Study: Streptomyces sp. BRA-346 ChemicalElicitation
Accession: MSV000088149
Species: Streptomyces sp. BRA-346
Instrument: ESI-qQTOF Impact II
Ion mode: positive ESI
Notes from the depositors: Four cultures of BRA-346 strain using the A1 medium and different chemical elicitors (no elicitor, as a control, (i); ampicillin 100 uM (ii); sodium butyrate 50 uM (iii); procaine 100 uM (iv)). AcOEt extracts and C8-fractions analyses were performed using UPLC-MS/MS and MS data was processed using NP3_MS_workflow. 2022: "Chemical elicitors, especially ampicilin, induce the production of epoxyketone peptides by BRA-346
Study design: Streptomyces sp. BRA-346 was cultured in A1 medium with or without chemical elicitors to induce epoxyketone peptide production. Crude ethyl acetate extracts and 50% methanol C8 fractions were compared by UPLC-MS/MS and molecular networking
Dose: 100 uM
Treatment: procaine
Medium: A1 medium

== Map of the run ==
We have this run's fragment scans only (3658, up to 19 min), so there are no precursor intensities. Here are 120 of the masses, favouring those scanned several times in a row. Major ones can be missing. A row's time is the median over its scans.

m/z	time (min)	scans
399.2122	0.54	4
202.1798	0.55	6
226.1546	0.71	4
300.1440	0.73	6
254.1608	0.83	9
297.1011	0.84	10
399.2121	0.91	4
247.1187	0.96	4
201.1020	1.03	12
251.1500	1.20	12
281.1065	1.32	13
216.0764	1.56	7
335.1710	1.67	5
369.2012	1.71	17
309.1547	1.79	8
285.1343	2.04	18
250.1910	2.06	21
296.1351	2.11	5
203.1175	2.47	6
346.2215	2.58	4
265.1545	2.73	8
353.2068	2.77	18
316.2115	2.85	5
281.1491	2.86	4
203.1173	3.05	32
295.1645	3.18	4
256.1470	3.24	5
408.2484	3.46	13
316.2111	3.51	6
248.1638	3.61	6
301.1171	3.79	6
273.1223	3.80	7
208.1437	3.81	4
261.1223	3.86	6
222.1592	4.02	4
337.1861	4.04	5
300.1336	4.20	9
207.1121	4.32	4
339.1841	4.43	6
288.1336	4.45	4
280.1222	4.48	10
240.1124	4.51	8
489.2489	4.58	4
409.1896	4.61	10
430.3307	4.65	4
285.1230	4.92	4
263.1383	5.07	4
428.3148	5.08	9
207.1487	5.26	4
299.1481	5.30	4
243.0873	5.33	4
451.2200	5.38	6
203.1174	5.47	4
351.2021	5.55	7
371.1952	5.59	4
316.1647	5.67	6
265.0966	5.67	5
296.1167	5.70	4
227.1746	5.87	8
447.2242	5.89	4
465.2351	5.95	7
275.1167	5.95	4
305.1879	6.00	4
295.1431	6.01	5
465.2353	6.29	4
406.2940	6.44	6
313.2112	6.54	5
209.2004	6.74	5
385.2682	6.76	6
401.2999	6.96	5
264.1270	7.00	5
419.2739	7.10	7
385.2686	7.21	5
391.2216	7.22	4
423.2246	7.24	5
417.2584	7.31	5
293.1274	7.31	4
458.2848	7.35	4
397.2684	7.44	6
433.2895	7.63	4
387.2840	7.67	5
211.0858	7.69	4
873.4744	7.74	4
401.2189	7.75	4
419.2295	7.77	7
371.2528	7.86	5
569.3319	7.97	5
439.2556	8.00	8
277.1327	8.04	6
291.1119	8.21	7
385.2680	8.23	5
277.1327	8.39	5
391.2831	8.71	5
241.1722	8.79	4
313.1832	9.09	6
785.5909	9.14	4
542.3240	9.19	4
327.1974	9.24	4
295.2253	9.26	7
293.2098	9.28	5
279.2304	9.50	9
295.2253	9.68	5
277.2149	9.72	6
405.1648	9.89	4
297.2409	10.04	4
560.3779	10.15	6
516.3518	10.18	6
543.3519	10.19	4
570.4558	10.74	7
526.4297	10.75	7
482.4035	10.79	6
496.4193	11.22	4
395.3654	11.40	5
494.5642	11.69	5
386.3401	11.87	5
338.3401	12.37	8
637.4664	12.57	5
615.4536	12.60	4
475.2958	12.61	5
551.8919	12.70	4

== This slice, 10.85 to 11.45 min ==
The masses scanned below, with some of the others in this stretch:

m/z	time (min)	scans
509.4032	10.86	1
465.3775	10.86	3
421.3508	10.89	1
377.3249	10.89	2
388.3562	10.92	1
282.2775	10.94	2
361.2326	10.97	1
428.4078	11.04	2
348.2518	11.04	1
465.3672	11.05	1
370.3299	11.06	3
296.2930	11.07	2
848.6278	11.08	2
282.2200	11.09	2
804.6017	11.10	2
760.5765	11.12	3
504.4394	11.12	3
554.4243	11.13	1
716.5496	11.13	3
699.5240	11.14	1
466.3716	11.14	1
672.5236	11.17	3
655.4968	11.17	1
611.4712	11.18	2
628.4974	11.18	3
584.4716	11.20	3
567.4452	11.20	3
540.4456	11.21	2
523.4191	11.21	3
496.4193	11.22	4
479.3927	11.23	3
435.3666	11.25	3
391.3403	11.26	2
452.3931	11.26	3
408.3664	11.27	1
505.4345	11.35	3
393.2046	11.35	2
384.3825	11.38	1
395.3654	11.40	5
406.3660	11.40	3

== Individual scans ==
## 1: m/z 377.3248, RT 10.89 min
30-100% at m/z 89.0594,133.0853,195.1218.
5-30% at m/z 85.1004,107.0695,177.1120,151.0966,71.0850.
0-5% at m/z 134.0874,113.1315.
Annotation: C21H45O5+; most likely C21H44O5 as [M+H]+. No structure assigned.
Chance of each structure for C21H44O5 [M+H]+: 44% 2-[2-[2-(2-tridecoxyethoxy)ethoxy]ethoxy]ethanol, CCCCCCCCCCCCCOCCOCCOCCOCCO; 56% not listed
Annotated peaks: 71.0850 C5H11+; 85.1004 C6H13+; 107.0695 C4H11O3+; 113.1315 C8H17+; 151.0966 C6H15O4+; 195.1218 C8H19O5+ (C13H26 lost)

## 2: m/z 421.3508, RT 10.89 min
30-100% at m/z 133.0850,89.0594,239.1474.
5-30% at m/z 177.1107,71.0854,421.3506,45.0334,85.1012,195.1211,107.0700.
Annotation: C23H49O6+; most likely C23H48O6 as [M+H]+. No structure assigned. Likely class: Organooxygen compounds.
Chance of each structure for C23H48O6 [M+H]+: 46% 2-[2-[2-[2-(2-tridecoxyethoxy)ethoxy]ethoxy]ethoxy]ethanol, CCCCCCCCCCCCCOCCOCCOCCOCCOCCO; 4% CC(C)CC(C)CC(C)CC(C)COCCOCCOCCOCCOCCO; 3% CC(C)CC(C)CCCC(C)CCOCCOCCOCCOCCOCCO; 47% not listed
Annotated peaks: 45.0334 C2H5O+; 71.0854 C5H11+; 85.1012 C6H13+; 107.0700 C4H11O3+; 195.1211 C8H19O5+; 239.1474 C10H23O6+ (C13H26 lost); 421.3506 C23H49O6+ precursor

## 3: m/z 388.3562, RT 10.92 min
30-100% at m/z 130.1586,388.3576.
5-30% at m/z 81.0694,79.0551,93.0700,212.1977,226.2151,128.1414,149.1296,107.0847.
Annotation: Ion formula probably C26H46NO+.
Chance of each structure for C26H45NO [M+H]+: 8% 25-Azacholesterol, CC(CCCN(C)C)C1CCC2C3CC=C4CC(O)CCC4(C)C3CCC12C; 5% CC(C)CCNC(C)C1CCC2C3CC=C4CC(O)CCC4(C)C3CCC12C; 5% CC(C)CCCC(C)C1CCC2C3CCC4NC(=O)CCC4(C)C3CCC12C; 82% not listed
Annotated peaks: 79.0551 C6H7+; 81.0694 C6H9+; 93.0700 C7H9+; 107.0847 C8H11+; 130.1586 C8H20N+; 226.2151 C14H28NO+ (C12H18 lost); 388.3576 C26H46NO+ precursor

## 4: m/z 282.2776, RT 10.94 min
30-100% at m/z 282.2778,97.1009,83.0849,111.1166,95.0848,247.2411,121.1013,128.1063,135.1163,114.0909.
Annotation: [M+H]+ of FA 18:1 amide, C18H35NO; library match, given at the level the spectrum supports. Double-bond position and branching are not determined. (fatty acid amide).
Annotated peaks: 83.0849 C6H11+ (C12H25NO lost); 95.0848 C7H11+ (C11H25NO lost); 97.1009 C7H13+ (C11H23NO lost); 111.1166 C8H15+ (C10H21NO lost); 114.0909 C6H12NO+ (C12H24 lost); 121.1013 C9H13+; 128.1063 C7H14NO+ (C11H22 lost); 135.1163 C10H15+; 247.2411 C18H31+ (H2O + NH3 lost); 282.2778 C18H36NO+ precursor

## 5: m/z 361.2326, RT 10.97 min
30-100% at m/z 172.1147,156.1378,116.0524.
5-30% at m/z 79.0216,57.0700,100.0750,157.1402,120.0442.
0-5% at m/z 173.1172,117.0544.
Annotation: Ion formula probably C18H37N2OS2+.
Chance of each structure for C18H36N2OS2 [M+H]+: 14% CCCCN(CCCC)C(=S)OC(=S)N(CCCC)CCCC (in silico); 86% not listed
Annotated peaks: 57.0700 C4H9+; 79.0216 C2H7OS+; 100.0750 C5H10NO+; 116.0524 C5H10NS+; 120.0442 C7H6NO+; 156.1378 C9H18NO+; 172.1147 C9H18NS+ (C9H19NOS lost)

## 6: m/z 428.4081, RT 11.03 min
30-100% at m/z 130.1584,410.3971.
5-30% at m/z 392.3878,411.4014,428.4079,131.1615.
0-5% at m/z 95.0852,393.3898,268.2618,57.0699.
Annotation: C26H54NO3+; most likely C26H53NO3 as [M+H]+. No structure assigned. Likely class: Fatty Acyls.
Annotated peaks: 95.0852 C7H11+; 130.1584 C8H20N+; 392.3878 C26H50NO+ (2 H2O lost); 410.3971 C26H52NO2+ (H2O lost); 428.4079 C26H54NO3+ precursor

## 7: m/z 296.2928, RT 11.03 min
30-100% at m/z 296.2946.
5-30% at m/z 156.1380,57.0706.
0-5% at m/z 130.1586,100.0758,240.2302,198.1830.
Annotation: C19H38NO+; most likely C19H37NO as [M+H]+. No structure assigned.
Annotated peaks: 57.0706 C4H9+; 100.0758 C5H10NO+ (C14H28 lost); 130.1586 C8H20N+ (C11H18O lost); 156.1380 C9H18NO+ (C10H20 lost); 240.2302 C15H30NO+ (C4H8 lost); 296.2946 C19H38NO+ precursor

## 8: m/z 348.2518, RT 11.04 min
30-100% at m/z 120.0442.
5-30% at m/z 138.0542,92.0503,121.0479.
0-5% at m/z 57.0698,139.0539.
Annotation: Composition C21H34NO3+; not identified further. Likely class: Benzene and substituted derivatives.
Annotated peaks: 92.0503 C6H6N+; 120.0442 C7H6NO+; 138.0542 C7H8NO2+

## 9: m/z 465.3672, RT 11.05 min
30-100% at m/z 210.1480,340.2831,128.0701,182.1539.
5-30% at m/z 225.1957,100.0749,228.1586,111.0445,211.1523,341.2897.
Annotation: Ion formula probably C27H49N2O4+.
Chance of each structure for C27H48N2O4 [M+H]+: 13% CCCCC1CC(NC(=O)C2(CC(CCC)C(=O)OC(C)(C)C)CCCC2)CCC1C(N)=O; 87% not listed
Annotated peaks: 100.0749 C5H10NO+; 111.0445 C6H7O2+; 128.0701 C6H10NO2+; 182.1539 C11H20NO+; 210.1480 C12H20NO2+; 225.1957 C13H25N2O+; 228.1586 C12H22NO3+; 340.2831 C20H38NO3+ (C7H11NO lost)

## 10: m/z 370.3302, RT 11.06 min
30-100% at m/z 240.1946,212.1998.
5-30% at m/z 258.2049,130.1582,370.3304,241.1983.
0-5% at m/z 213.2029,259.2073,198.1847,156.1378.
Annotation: C22H44NO3+; most likely C22H43NO3 as [M+H]+. No structure assigned. Likely class: Fatty Acyls.
Annotated peaks: 130.1582 C8H20N+; 212.1998 C13H26NO+ (C9H18O2 lost); 240.1946 C14H26NO2+ (C8H18O lost); 258.2049 C14H28NO3+ (C8H16 lost); 370.3304 C22H44NO3+ precursor

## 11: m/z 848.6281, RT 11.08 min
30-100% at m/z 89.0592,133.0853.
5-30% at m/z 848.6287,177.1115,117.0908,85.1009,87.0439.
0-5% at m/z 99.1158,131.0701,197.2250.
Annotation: C42H90NO15+; most likely C42H86O15 as [M+NH4]+. No structure assigned. Likely class: Organooxygen compounds.
Chance of each structure for C42H86O15 [M+NH4]+: 47% CCCCCCCCCCCCCCOCCOCCOCCOCCOCCOCCOCCOCCOCCOCCOCCOCCOCCOCCO; 53% not listed
Annotated peaks: 85.1009 C6H13+; 87.0439 C4H7O2+; 89.0592 C4H9O2+; 99.1158 C7H15+; 117.0908 C6H13O2+; 133.0853 C6H13O3+; 177.1115 C8H17O4+; 848.6287 C42H90NO15+ precursor

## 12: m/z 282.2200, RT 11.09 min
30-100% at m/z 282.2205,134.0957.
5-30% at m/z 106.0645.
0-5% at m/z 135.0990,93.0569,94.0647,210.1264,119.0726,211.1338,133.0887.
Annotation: [M+H]+ of C20H27N; best candidate, uncertain: N-phenyl-4-(2,4,4-trimethylpentan-2-yl)aniline, CC(C)(C)CC(C)(C)c1ccc(Nc2ccccc2)cc1. Likely class: Benzene and substituted derivatives.
Chance of each structure for C20H27N [M+H]+: 56% N-phenyl-4-(2,4,4-trimethylpentan-2-yl)aniline, CC(C)(C)CC(C)(C)c1ccc(Nc2ccccc2)cc1; 10% DBDPA, CC(C)(C)c1ccc(Nc2ccc(C(C)(C)C)cc2)cc1; 6% 4-(2-methylheptan-2-yl)-N-phenylaniline, CCCCCC(C)(C)c1ccc(Nc2ccccc2)cc1; 28% not listed
Annotated peaks: 94.0647 C6H8N+ (C14H20 lost); 106.0645 C7H8N+ (C13H20 lost); 134.0957 C9H12N+ (C11H16 lost); 210.1264 C15H16N+ (C5H12 lost); 282.2205 C20H28N+ precursor

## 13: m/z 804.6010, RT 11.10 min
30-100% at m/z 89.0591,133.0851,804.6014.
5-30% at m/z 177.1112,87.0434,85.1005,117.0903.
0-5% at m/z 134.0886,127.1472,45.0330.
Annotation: C40H86NO14+; most likely C40H82O14 as [M+NH4]+. No structure assigned. Likely class: Organooxygen compounds.
Chance of each structure for C40H82O14 [M+NH4]+: 49% CCCCCCCCCCCCCCOCCOCCOCCOCCOCCOCCOCCOCCOCCOCCOCCOCCOCCO; 51% not listed
Annotated peaks: 85.1005 C6H13+; 87.0434 C4H7O2+; 89.0591 C4H9O2+; 117.0903 C6H13O2+; 133.0851 C6H13O3+; 177.1112 C8H17O4+; 804.6014 C40H86NO14+ precursor

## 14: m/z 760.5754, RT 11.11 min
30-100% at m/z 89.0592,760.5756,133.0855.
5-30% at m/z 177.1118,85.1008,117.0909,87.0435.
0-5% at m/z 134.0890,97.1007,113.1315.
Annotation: C38H82NO13+; most likely C38H78O13 as [M+NH4]+. No structure assigned. Likely class: Organooxygen compounds.
Annotated peaks: 85.1008 C6H13+; 87.0435 C4H7O2+; 89.0592 C4H9O2+; 117.0909 C6H13O2+; 133.0855 C6H13O3+; 177.1118 C8H17O4+; 760.5756 C38H82NO13+ precursor

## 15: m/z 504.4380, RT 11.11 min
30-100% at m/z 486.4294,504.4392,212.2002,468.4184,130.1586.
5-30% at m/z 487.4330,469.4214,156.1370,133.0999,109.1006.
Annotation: Level 3: related to the [M+H]+ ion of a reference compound, CC(C)CCNC(=O)CCC(C)C1CCC2C3CCC4CC(O)CCC4(C)C3CC(O)C12C, with +C3H6 (+42.0470 Da). That gives C32H57NO3 ([M+H]+). The link is tentative.
Annotated peaks: 109.1006 C8H13+; 130.1586 C8H20N+; 133.0999 C10H13+; 156.1370 C9H18NO+; 212.2002 C13H26NO+; 468.4184 C32H54NO+ (2 H2O lost); 486.4294 C32H56NO2+ (H2O lost); 504.4392 C32H58NO3+ precursor

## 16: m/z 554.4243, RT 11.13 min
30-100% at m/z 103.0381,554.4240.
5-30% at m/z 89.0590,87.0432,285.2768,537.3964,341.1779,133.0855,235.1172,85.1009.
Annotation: [M+NH4]+ of C28H56O9; probably CCCCCCCCCCCCCCOCCOCCOCCOCCOCCOCCOCC(=O)O or a near isomer. Likely class: Carboxylic acids and derivatives.
Annotated peaks: 85.1009 C6H13+; 87.0432 C4H7O2+; 89.0590 C4H9O2+; 103.0381 C4H7O3+; 133.0855 C6H13O3+; 235.1172 C10H19O6+; 285.2768 C18H37O2+; 341.1779 C14H29O9+; 537.3964 C28H57O9+ (NH3 lost); 554.4240 C28H60NO9+ precursor

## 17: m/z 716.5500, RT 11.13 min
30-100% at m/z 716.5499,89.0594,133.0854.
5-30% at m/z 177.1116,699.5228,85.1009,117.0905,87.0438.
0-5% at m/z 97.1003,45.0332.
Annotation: C36H78NO12+; most likely C36H74O12 as [M+NH4]+. No structure assigned. Likely class: Organooxygen compounds.
Chance of each structure for C36H74O12 [M+NH4]+: 46% CCCCCCCCCCCCCCOCCOCCOCCOCCOCCOCCOCCOCCOCCOCCOCCO; 54% not listed
Annotated peaks: 85.1009 C6H13+; 87.0438 C4H7O2+; 89.0594 C4H9O2+; 117.0905 C6H13O2+; 133.0854 C6H13O3+; 177.1116 C8H17O4+; 699.5228 C36H75O12+ (NH3 lost); 716.5499 C36H78NO12+ precursor

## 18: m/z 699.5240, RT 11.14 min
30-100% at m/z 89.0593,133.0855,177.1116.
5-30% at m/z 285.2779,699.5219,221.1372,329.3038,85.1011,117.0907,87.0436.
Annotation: Appears at about the same time as scan 17, and together they fit one molecule, C36H74O12, as [M+NH4]+ there and [M+H]+ here. That would make the ion C36H75O12+.
Chance of each structure for C36H74O12 [M+H]+: 47% CCCCCCCCCCCCCCOCCOCCOCCOCCOCCOCCOCCOCCOCCOCCOCCO; 53% not listed
Annotated peaks: 85.1011 C6H13+; 87.0436 C4H7O2+; 89.0593 C4H9O2+; 117.0907 C6H13O2+; 133.0855 C6H13O3+; 177.1116 C8H17O4+; 221.1372 C10H21O5+; 285.2779 C18H37O2+; 329.3038 C20H41O3+; 699.5219 C36H75O12+ precursor

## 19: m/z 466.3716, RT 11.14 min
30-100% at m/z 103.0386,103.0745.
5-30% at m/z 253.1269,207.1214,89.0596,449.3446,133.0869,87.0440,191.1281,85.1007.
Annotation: Tentatively CCCCCCCCCCCCCCOCCOCCOCCOCCOCC(=O)O or a related isomer (C24H48O7, [M+NH4]+). Likely class: Carboxylic acids and derivatives.
Annotated peaks: 85.1007 C6H13+; 87.0440 C4H7O2+; 103.0386 C4H7O3+; 103.0745 C5H11O2+; 191.1281 C9H19O4+; 207.1214 C9H19O5+; 253.1269 C10H21O7+; 449.3446 C24H49O7+ (NH3 lost)

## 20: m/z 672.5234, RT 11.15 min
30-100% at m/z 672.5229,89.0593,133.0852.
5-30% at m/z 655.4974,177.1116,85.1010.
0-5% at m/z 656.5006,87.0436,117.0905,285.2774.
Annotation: C34H74NO11+; most likely C34H70O11 as [M+NH4]+. No structure assigned. Likely class: Organooxygen compounds.
Chance of each structure for C34H70O11 [M+NH4]+: 28% CCCCCCCCCCCCCCOCCOCCOCCOCCOCCOCCOCCOCCOCCOCCO; 5% CCCCCCCCCCCCC(C)OCCOCCOCCOCCOCCOCCOCCOCCOCCOCCO (in silico); 67% not listed
Annotated peaks: 85.1010 C6H13+; 87.0436 C4H7O2+; 89.0593 C4H9O2+; 117.0905 C6H13O2+; 133.0852 C6H13O3+; 177.1116 C8H17O4+; 285.2774 C18H37O2+; 655.4974 C34H71O11+ (NH3 lost); 672.5229 C34H74NO11+ precursor

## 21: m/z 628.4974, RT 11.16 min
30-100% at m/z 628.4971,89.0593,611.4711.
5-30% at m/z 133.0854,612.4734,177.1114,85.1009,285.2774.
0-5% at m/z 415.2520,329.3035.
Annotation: Level 3: related to the [M+NH4]+ ion of Polidocanol, CCCCCCCCCCCCOCCOCCOCCOCCOCCOCCOCCOCCOCCO, with +C2H4 (+28.0313 Da). Ion C32H70NO10+, neutral C32H66O10. Reads as C2H4 more (chain two carbons longer, or two methyls). The scaffold is a hypothesis.
Annotated peaks: 85.1009 C6H13+; 89.0593 C4H9O2+; 133.0854 C6H13O3+; 177.1114 C8H17O4+; 285.2774 C18H37O2+; 329.3035 C20H41O3+; 415.2520 C18H39O10+; 611.4711 C32H67O10+ (NH3 lost); 628.4971 C32H70NO10+ precursor

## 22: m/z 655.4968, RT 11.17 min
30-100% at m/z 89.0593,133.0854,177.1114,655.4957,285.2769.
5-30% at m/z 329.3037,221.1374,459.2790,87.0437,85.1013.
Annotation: Appears at about the same time as scan 20, and together they fit one molecule, C34H70O11, as [M+NH4]+ there and [M+H]+ here. The ion is then C34H71O11+.
Chance of each structure for C34H70O11 [M+H]+: 47% CCCCCCCCCCCCCCOCCOCCOCCOCCOCCOCCOCCOCCOCCOCCO; 53% not listed
Annotated peaks: 85.1013 C6H13+; 87.0437 C4H7O2+; 89.0593 C4H9O2+; 133.0854 C6H13O3+; 177.1114 C8H17O4+; 221.1374 C10H21O5+; 285.2769 C18H37O2+; 329.3037 C20H41O3+; 459.2790 C20H43O11+ (C14H28 lost); 655.4957 C34H71O11+ precursor

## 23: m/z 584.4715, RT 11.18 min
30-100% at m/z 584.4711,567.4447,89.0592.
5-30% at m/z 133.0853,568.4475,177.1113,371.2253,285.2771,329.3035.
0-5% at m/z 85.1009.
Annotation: Tentatively CCCCCCCCCCCCCCOCCOCCOCCOCCOCCOCCOCCOCCO or a related isomer (C30H62O9, [M+NH4]+). Likely class: Organooxygen compounds.
Annotated peaks: 85.1009 C6H13+; 89.0592 C4H9O2+; 133.0853 C6H13O3+; 177.1113 C8H17O4+; 285.2771 C18H37O2+; 371.2253 C16H35O9+; 567.4447 C30H63O9+ (NH3 lost); 584.4711 C30H66NO9+ precursor

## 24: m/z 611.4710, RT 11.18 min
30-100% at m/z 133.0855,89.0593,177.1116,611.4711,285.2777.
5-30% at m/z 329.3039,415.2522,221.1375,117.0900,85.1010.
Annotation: Comes out with scan 21, and the two masses fit one molecule, C32H66O10, as [M+NH4]+ there and [M+H]+ here. [M+H]+ of C32H66O10; probably CCCCCCCCCCCCCCOCCOCCOCCOCCOCCOCCOCCOCCOCCO or a near isomer. Likely class: Organooxygen compounds.
Annotated peaks: 85.1010 C6H13+; 89.0593 C4H9O2+; 117.0900 C6H13O2+; 133.0855 C6H13O3+; 177.1116 C8H17O4+; 221.1375 C10H21O5+; 285.2777 C18H37O2+; 329.3039 C20H41O3+; 415.2522 C18H39O10+ (C14H28 lost); 611.4711 C32H67O10+ precursor

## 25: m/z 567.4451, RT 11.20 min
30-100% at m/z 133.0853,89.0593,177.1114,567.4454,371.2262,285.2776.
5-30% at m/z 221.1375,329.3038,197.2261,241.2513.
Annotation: Elutes with scan 23, and the two masses fit one molecule, C30H62O9, as [M+NH4]+ there and [M+H]+ here. The ion is then C30H63O9+.
Chance of each structure for C30H62O9 [M+H]+: 49% CCCCCCCCCCCCCCOCCOCCOCCOCCOCCOCCOCCOCCO; 51% not listed
Annotated peaks: 89.0593 C4H9O2+; 133.0853 C6H13O3+; 177.1114 C8H17O4+; 197.2261 C14H29+; 221.1375 C10H21O5+; 241.2513 C16H33O+; 285.2776 C18H37O2+; 329.3038 C20H41O3+; 371.2262 C16H35O9+ (C14H28 lost); 567.4454 C30H63O9+ precursor

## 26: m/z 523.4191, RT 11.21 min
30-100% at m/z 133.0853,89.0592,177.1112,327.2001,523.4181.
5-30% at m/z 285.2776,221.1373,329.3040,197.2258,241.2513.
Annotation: C28H59O8+; most likely C28H58O8 as [M+H]+. No structure assigned. Likely class: Organooxygen compounds.
Chance of each structure for C28H58O8 [M+H]+: 45% CCCCCCCCCCCCCCOCCOCCOCCOCCOCCOCCOCCO; 55% not listed
Annotated peaks: 197.2258 C14H29+; 241.2513 C16H33O+; 285.2776 C18H37O2+; 327.2001 C14H31O8+ (C14H28 lost); 329.3040 C20H41O3+ (C8H18O5 lost); 523.4181 C28H59O8+ precursor

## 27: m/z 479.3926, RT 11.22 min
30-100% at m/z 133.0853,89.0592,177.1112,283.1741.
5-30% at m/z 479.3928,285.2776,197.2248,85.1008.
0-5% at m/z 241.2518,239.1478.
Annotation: C26H55O7+; most likely C26H54O7 as [M+H]+. No structure assigned. Likely class: Organooxygen compounds.
Chance of each structure for C26H54O7 [M+H]+: 47% 3,6,9,12,15,18-Hexaoxadotriacontan-1-ol, CCCCCCCCCCCCCCOCCOCCOCCOCCOCCOCCO; 53% not listed
Annotated peaks: 85.1008 C6H13+; 197.2248 C14H29+; 239.1478 C10H23O6+; 241.2518 C16H33O+; 283.1741 C12H27O7+ (C14H28 lost); 285.2776 C18H37O2+ (C8H18O5 lost); 479.3928 C26H55O7+ precursor

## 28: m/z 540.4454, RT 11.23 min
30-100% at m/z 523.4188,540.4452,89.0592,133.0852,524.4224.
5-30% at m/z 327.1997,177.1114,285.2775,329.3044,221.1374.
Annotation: Elutes with scan 26, and together they fit one molecule, C28H58O8, as [M+H]+ there and [M+NH4]+ here. So this ion is probably C28H62NO8+.
Chance of each structure for C28H58O8 [M+NH4]+: 52% CCCCCCCCCCCCCCOCCOCCOCCOCCOCCOCCOCCO; 48% not listed
Annotated peaks: 285.2775 C18H37O2+; 327.1997 C14H31O8+; 523.4188 C28H59O8+ (NH3 lost); 540.4452 C28H62NO8+ precursor

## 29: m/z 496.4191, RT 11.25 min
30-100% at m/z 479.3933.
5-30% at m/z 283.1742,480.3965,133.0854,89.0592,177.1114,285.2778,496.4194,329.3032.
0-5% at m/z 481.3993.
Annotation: Comes out with scan 27, and together they fit one molecule, C26H54O7, as [M+H]+ there and [M+NH4]+ here. Tentatively 3,6,9,12,15,18-Hexaoxadotriacontan-1-ol, CCCCCCCCCCCCCCOCCOCCOCCOCCOCCOCCO or a related isomer (C26H54O7, [M+NH4]+). Likely class: Organooxygen compounds.
Annotated peaks: 283.1742 C12H27O7+; 479.3933 C26H55O7+ (NH3 lost); 496.4194 C26H58NO7+ precursor

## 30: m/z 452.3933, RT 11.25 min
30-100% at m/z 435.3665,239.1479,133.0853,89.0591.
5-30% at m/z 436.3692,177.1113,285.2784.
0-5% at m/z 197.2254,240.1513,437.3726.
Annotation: Tentatively CCCCCCCCCCCCCCOCCOCCOCCOCCOCCO or a related isomer (C24H50O6, [M+NH4]+). Likely class: Organooxygen compounds.
Annotated peaks: 239.1479 C10H23O6+; 435.3665 C24H51O6+ (NH3 lost)

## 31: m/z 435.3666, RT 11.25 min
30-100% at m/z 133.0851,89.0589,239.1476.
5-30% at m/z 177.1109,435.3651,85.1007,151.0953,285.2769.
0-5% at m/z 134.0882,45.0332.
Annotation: Appears at about the same time as scan 30, and the two masses fit one molecule, C24H50O6, as [M+NH4]+ there and [M+H]+ here. That would make the ion C24H51O6+.
Annotated peaks: 45.0332 C2H5O+; 85.1007 C6H13+; 151.0953 C6H15O4+; 239.1476 C10H23O6+ (C14H28 lost); 435.3651 C24H51O6+ precursor

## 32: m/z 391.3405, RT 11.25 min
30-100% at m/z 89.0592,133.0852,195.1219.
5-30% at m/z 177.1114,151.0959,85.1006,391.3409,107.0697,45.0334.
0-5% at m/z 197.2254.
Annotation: Composition C22H47O5+; not identified further. Likely class: Organooxygen compounds.
Annotated peaks: 45.0334 C2H5O+; 85.1006 C6H13+; 107.0697 C4H11O3+; 151.0959 C6H15O4+; 195.1219 C8H19O5+ (C14H28 lost); 197.2254 C14H29+ (C8H18O5 lost); 391.3409 C22H47O5+ precursor

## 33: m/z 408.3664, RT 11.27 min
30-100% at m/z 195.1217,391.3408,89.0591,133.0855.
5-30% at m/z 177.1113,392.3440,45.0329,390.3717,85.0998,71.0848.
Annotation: Tentatively 2-[2-[2-(2-tetradecoxyethoxy)ethoxy]ethoxy]ethanol, CCCCCCCCCCCCCCOCCOCCOCCOCCO or a related isomer (C22H46O5, [M+NH4]+). Likely class: Organooxygen compounds.
Annotated peaks: 45.0329 C2H5O+; 71.0848 C5H11+; 85.0998 C6H13+; 195.1217 C8H19O5+; 391.3408 C22H47O5+ (NH3 lost)

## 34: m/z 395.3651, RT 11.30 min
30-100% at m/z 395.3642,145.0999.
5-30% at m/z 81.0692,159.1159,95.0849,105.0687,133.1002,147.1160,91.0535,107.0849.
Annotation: C29H47+; most likely C29H50O2 as [M+H-2H2O]+. No structure assigned. Likely class: Steroids and steroid derivatives.
Annotated peaks: 81.0692 C6H9+; 91.0535 C7H7+; 95.0849 C7H11+; 105.0687 C8H9+; 107.0849 C8H11+; 133.1002 C10H13+; 145.0999 C11H13+; 147.1160 C11H15+; 159.1159 C12H15+; 395.3642 C29H47+ precursor

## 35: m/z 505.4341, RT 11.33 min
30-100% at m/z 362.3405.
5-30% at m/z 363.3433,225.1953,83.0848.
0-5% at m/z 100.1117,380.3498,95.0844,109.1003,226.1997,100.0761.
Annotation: C31H57N2O3+; most likely C31H56N2O3 as [M+H]+. No structure assigned.
Annotated peaks: 83.0848 C6H11+; 95.0844 C7H11+; 100.1117 C6H14N+; 225.1953 C13H25N2O+; 362.3405 C24H44NO+ (C7H13NO2 lost); 380.3498 C24H46NO2+ (C7H11NO lost)

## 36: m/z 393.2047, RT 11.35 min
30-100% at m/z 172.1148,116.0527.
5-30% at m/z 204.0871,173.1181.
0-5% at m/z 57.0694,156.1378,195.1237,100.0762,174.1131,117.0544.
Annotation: C18H37N2OS3+; most likely C18H36N2OS3 as [M+H]+. No structure assigned.
Chance of each structure for C18H36N2OS3 [M+H]+: 10% CCCCN(CCCC)C(=O)SSC(=S)N(CCCC)CCCC (in silico); 5% CCCCN(CCCC)C(=S)S(=O)C(=S)N(CCCC)CCCC (in silico); 85% not listed
Annotated peaks: 57.0694 C4H9+; 116.0527 C5H10NS+; 156.1378 C9H18NO+; 172.1148 C9H18NS+; 204.0871 C9H18NS2+ (C9H19NOS lost)

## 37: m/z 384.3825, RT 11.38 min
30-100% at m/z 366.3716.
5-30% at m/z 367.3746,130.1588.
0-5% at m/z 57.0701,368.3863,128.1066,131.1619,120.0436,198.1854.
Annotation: Ion formula probably C24H50NO2+.
Annotated peaks: 57.0701 C4H9+; 130.1588 C8H20N+; 366.3716 C24H48NO+ (H2O lost)

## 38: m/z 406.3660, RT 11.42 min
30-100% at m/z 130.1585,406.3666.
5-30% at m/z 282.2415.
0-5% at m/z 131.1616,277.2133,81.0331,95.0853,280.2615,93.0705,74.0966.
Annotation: C26H48NO2+; most likely C26H47NO2 as [M+H]+. No structure assigned.
Chance of each structure for C26H47NO2 [M+H]+: 10% CCCCCC=CC=CC(=O)CCCCCCCC(=O)N(CCCC)CCCC (in silico); 90% not listed
Annotated peaks: 130.1585 C8H20N+; 282.2415 C17H32NO2+ (C9H16 lost); 406.3666 C26H48NO2+ precursor

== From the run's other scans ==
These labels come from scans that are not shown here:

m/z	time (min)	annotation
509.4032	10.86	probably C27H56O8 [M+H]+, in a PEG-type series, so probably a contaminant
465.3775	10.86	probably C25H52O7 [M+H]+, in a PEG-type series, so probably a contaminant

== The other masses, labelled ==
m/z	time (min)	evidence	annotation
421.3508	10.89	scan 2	probably C23H48O6 [M+H]+, in a PEG-type series, so probably a contaminant
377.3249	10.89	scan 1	probably C21H44O5 [M+H]+, in a PEG-type series, so probably a contaminant
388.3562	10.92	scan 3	tentatively C26H46NO+
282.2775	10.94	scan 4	putatively FA 18:1 amide, C18H35NO [M+H]+, usually a lab contaminant
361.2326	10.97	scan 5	tentatively C18H37N2OS2+
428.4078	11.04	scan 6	probably C26H53NO3 [M+H]+
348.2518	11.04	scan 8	C21H34NO3+
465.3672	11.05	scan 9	tentatively C27H49N2O4+
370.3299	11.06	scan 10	probably C22H43NO3 [M+H]+
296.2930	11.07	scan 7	probably C19H37NO [M+H]+
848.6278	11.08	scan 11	probably C42H86O15 [M+NH4]+, in a PEG-type series, so probably a contaminant
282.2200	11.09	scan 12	tentatively N-phenyl-4-(2,4,4-trimethylpentan-2-yl)aniline, C20H27N [M+H]+, usually a lab contaminant
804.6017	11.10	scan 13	probably C40H82O14 [M+NH4]+, in a PEG-type series, so probably a contaminant
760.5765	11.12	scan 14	probably C38H78O13 [M+NH4]+, in a PEG-type series, so probably a contaminant
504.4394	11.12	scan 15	probably C32H57NO3 [M+H]+
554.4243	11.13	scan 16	likely CCCCCCCCCCCCCCOCCOCCOCCOCCOCCOCCOCC(=O)O or an isomer, C28H56O9 [M+NH4]+, usually a lab contaminant
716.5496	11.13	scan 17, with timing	probably [M+NH4]+ of the molecule that gives 699.5240 (C36H74O12), in a PEG-type series, so probably a contaminant
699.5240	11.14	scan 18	probably C36H74O12 [M+H]+, in a PEG-type series, so probably a contaminant
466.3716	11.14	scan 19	tentatively CCCCCCCCCCCCCCOCCOCCOCCOCCOCC(=O)O or an isomer, C24H48O7 [M+NH4]+, usually a lab contaminant
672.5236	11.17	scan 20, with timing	probably [M+NH4]+ of the molecule that gives 655.4968 (C34H70O11), in a PEG-type series, so probably a contaminant
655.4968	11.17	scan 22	probably C34H70O11 [M+H]+, in a PEG-type series, so probably a contaminant
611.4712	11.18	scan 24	likely CCCCCCCCCCCCCCOCCOCCOCCOCCOCCOCCOCCOCCOCCO or an isomer, C32H66O10 [M+H]+, usually a lab contaminant
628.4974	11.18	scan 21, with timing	probably [M+NH4]+ of the molecule that gives 611.4712 (likely CCCCCCCCCCCCCCOCCOCCOCCOCCOCCOCCOCCOCCOCCO or an isomer), usually a lab contaminant
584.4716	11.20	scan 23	tentatively CCCCCCCCCCCCCCOCCOCCOCCOCCOCCOCCOCCOCCO or an isomer, C30H62O9 [M+NH4]+, usually a lab contaminant
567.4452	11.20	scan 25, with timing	probably [M+H]+ of the molecule that gives 584.4716 (tentatively CCCCCCCCCCCCCCOCCOCCOCCOCCOCCOCCOCCOCCO or an isomer), usually a lab contaminant
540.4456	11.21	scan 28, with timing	probably [M+NH4]+ of the molecule that gives 523.4191 (C28H58O8), in a PEG-type series, so probably a contaminant
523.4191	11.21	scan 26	probably C28H58O8 [M+H]+, in a PEG-type series, so probably a contaminant
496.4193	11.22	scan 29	tentatively 3,6,9,12,15,18-Hexaoxadotriacontan-1-ol or an isomer, C26H54O7 [M+NH4]+, usually a lab contaminant
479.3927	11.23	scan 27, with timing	probably [M+H]+ of the molecule that gives 496.4193 (tentatively 3,6,9,12,15,18-Hexaoxadotriacontan-1-ol or an isomer), usually a lab contaminant
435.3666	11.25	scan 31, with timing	probably [M+H]+ of the molecule that gives 452.3931 (tentatively CCCCCCCCCCCCCCOCCOCCOCCOCCOCCO or an isomer), usually a lab contaminant
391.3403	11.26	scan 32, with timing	probably [M+H]+ of the molecule that gives 408.3664 (C22H46O5), usually a lab contaminant
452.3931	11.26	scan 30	tentatively CCCCCCCCCCCCCCOCCOCCOCCOCCOCCO or an isomer, C24H50O6 [M+NH4]+, usually a lab contaminant
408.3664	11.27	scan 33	tentatively 2-[2-[2-(2-tetradecoxyethoxy)ethoxy]ethoxy]ethanol or an isomer, C22H46O5 [M+NH4]+, usually a lab contaminant
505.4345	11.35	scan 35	probably C31H56N2O3 [M+H]+
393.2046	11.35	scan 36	probably C18H36N2OS3 [M+H]+
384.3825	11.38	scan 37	tentatively C24H50NO2+
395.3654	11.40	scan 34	probably C29H50O2 [M+H-2H2O]+
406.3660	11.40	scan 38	probably C26H47NO2 [M+H]+

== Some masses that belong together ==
- At 11.14 min, 2 masses probably come from one molecule, C36H74O12, in a PEG-type series, so probably a contaminant: 699.5240 [M+H]+ and 716.5496 [M+NH4]+.
- At 11.17 min, 2 masses probably come from one molecule, C34H70O11, in a PEG-type series, so probably a contaminant: 655.4968 [M+H]+ and 672.5236 [M+NH4]+.
- At 11.18 min, 2 masses probably come from one molecule, likely CCCCCCCCCCCCCCOCCOCCOCCOCCOCCOCCOCCOCCOCCO or an isomer (C32H66O10), usually a lab contaminant: 611.4712 [M+H]+ and 628.4974 [M+NH4]+.
- At 11.20 min, 2 masses probably come from one molecule, tentatively CCCCCCCCCCCCCCOCCOCCOCCOCCOCCOCCOCCOCCO or an isomer (C30H62O9), usually a lab contaminant: 584.4716 [M+NH4]+ and 567.4452 [M+H]+.
- At 11.21 min, 2 masses probably come from one molecule, C28H58O8, in a PEG-type series, so probably a contaminant: 523.4191 [M+H]+ and 540.4456 [M+NH4]+.
- At 11.22 min, 2 masses probably come from one molecule, tentatively 3,6,9,12,15,18-Hexaoxadotriacontan-1-ol or an isomer (C26H54O7), usually a lab contaminant: 496.4193 [M+NH4]+ and 479.3927 [M+H]+.
- At 11.26 min, 2 masses probably come from one molecule, tentatively CCCCCCCCCCCCCCOCCOCCOCCOCCOCCO or an isomer (C24H50O6), usually a lab contaminant: 452.3931 [M+NH4]+ and 435.3666 [M+H]+.
- At 11.27 min, 2 masses probably come from one molecule, tentatively 2-[2-[2-(2-tetradecoxyethoxy)ethoxy]ethoxy]ethanol or an isomer (C22H46O5), usually a lab contaminant: 408.3664 [M+NH4]+ and 391.3403 [M+H]+.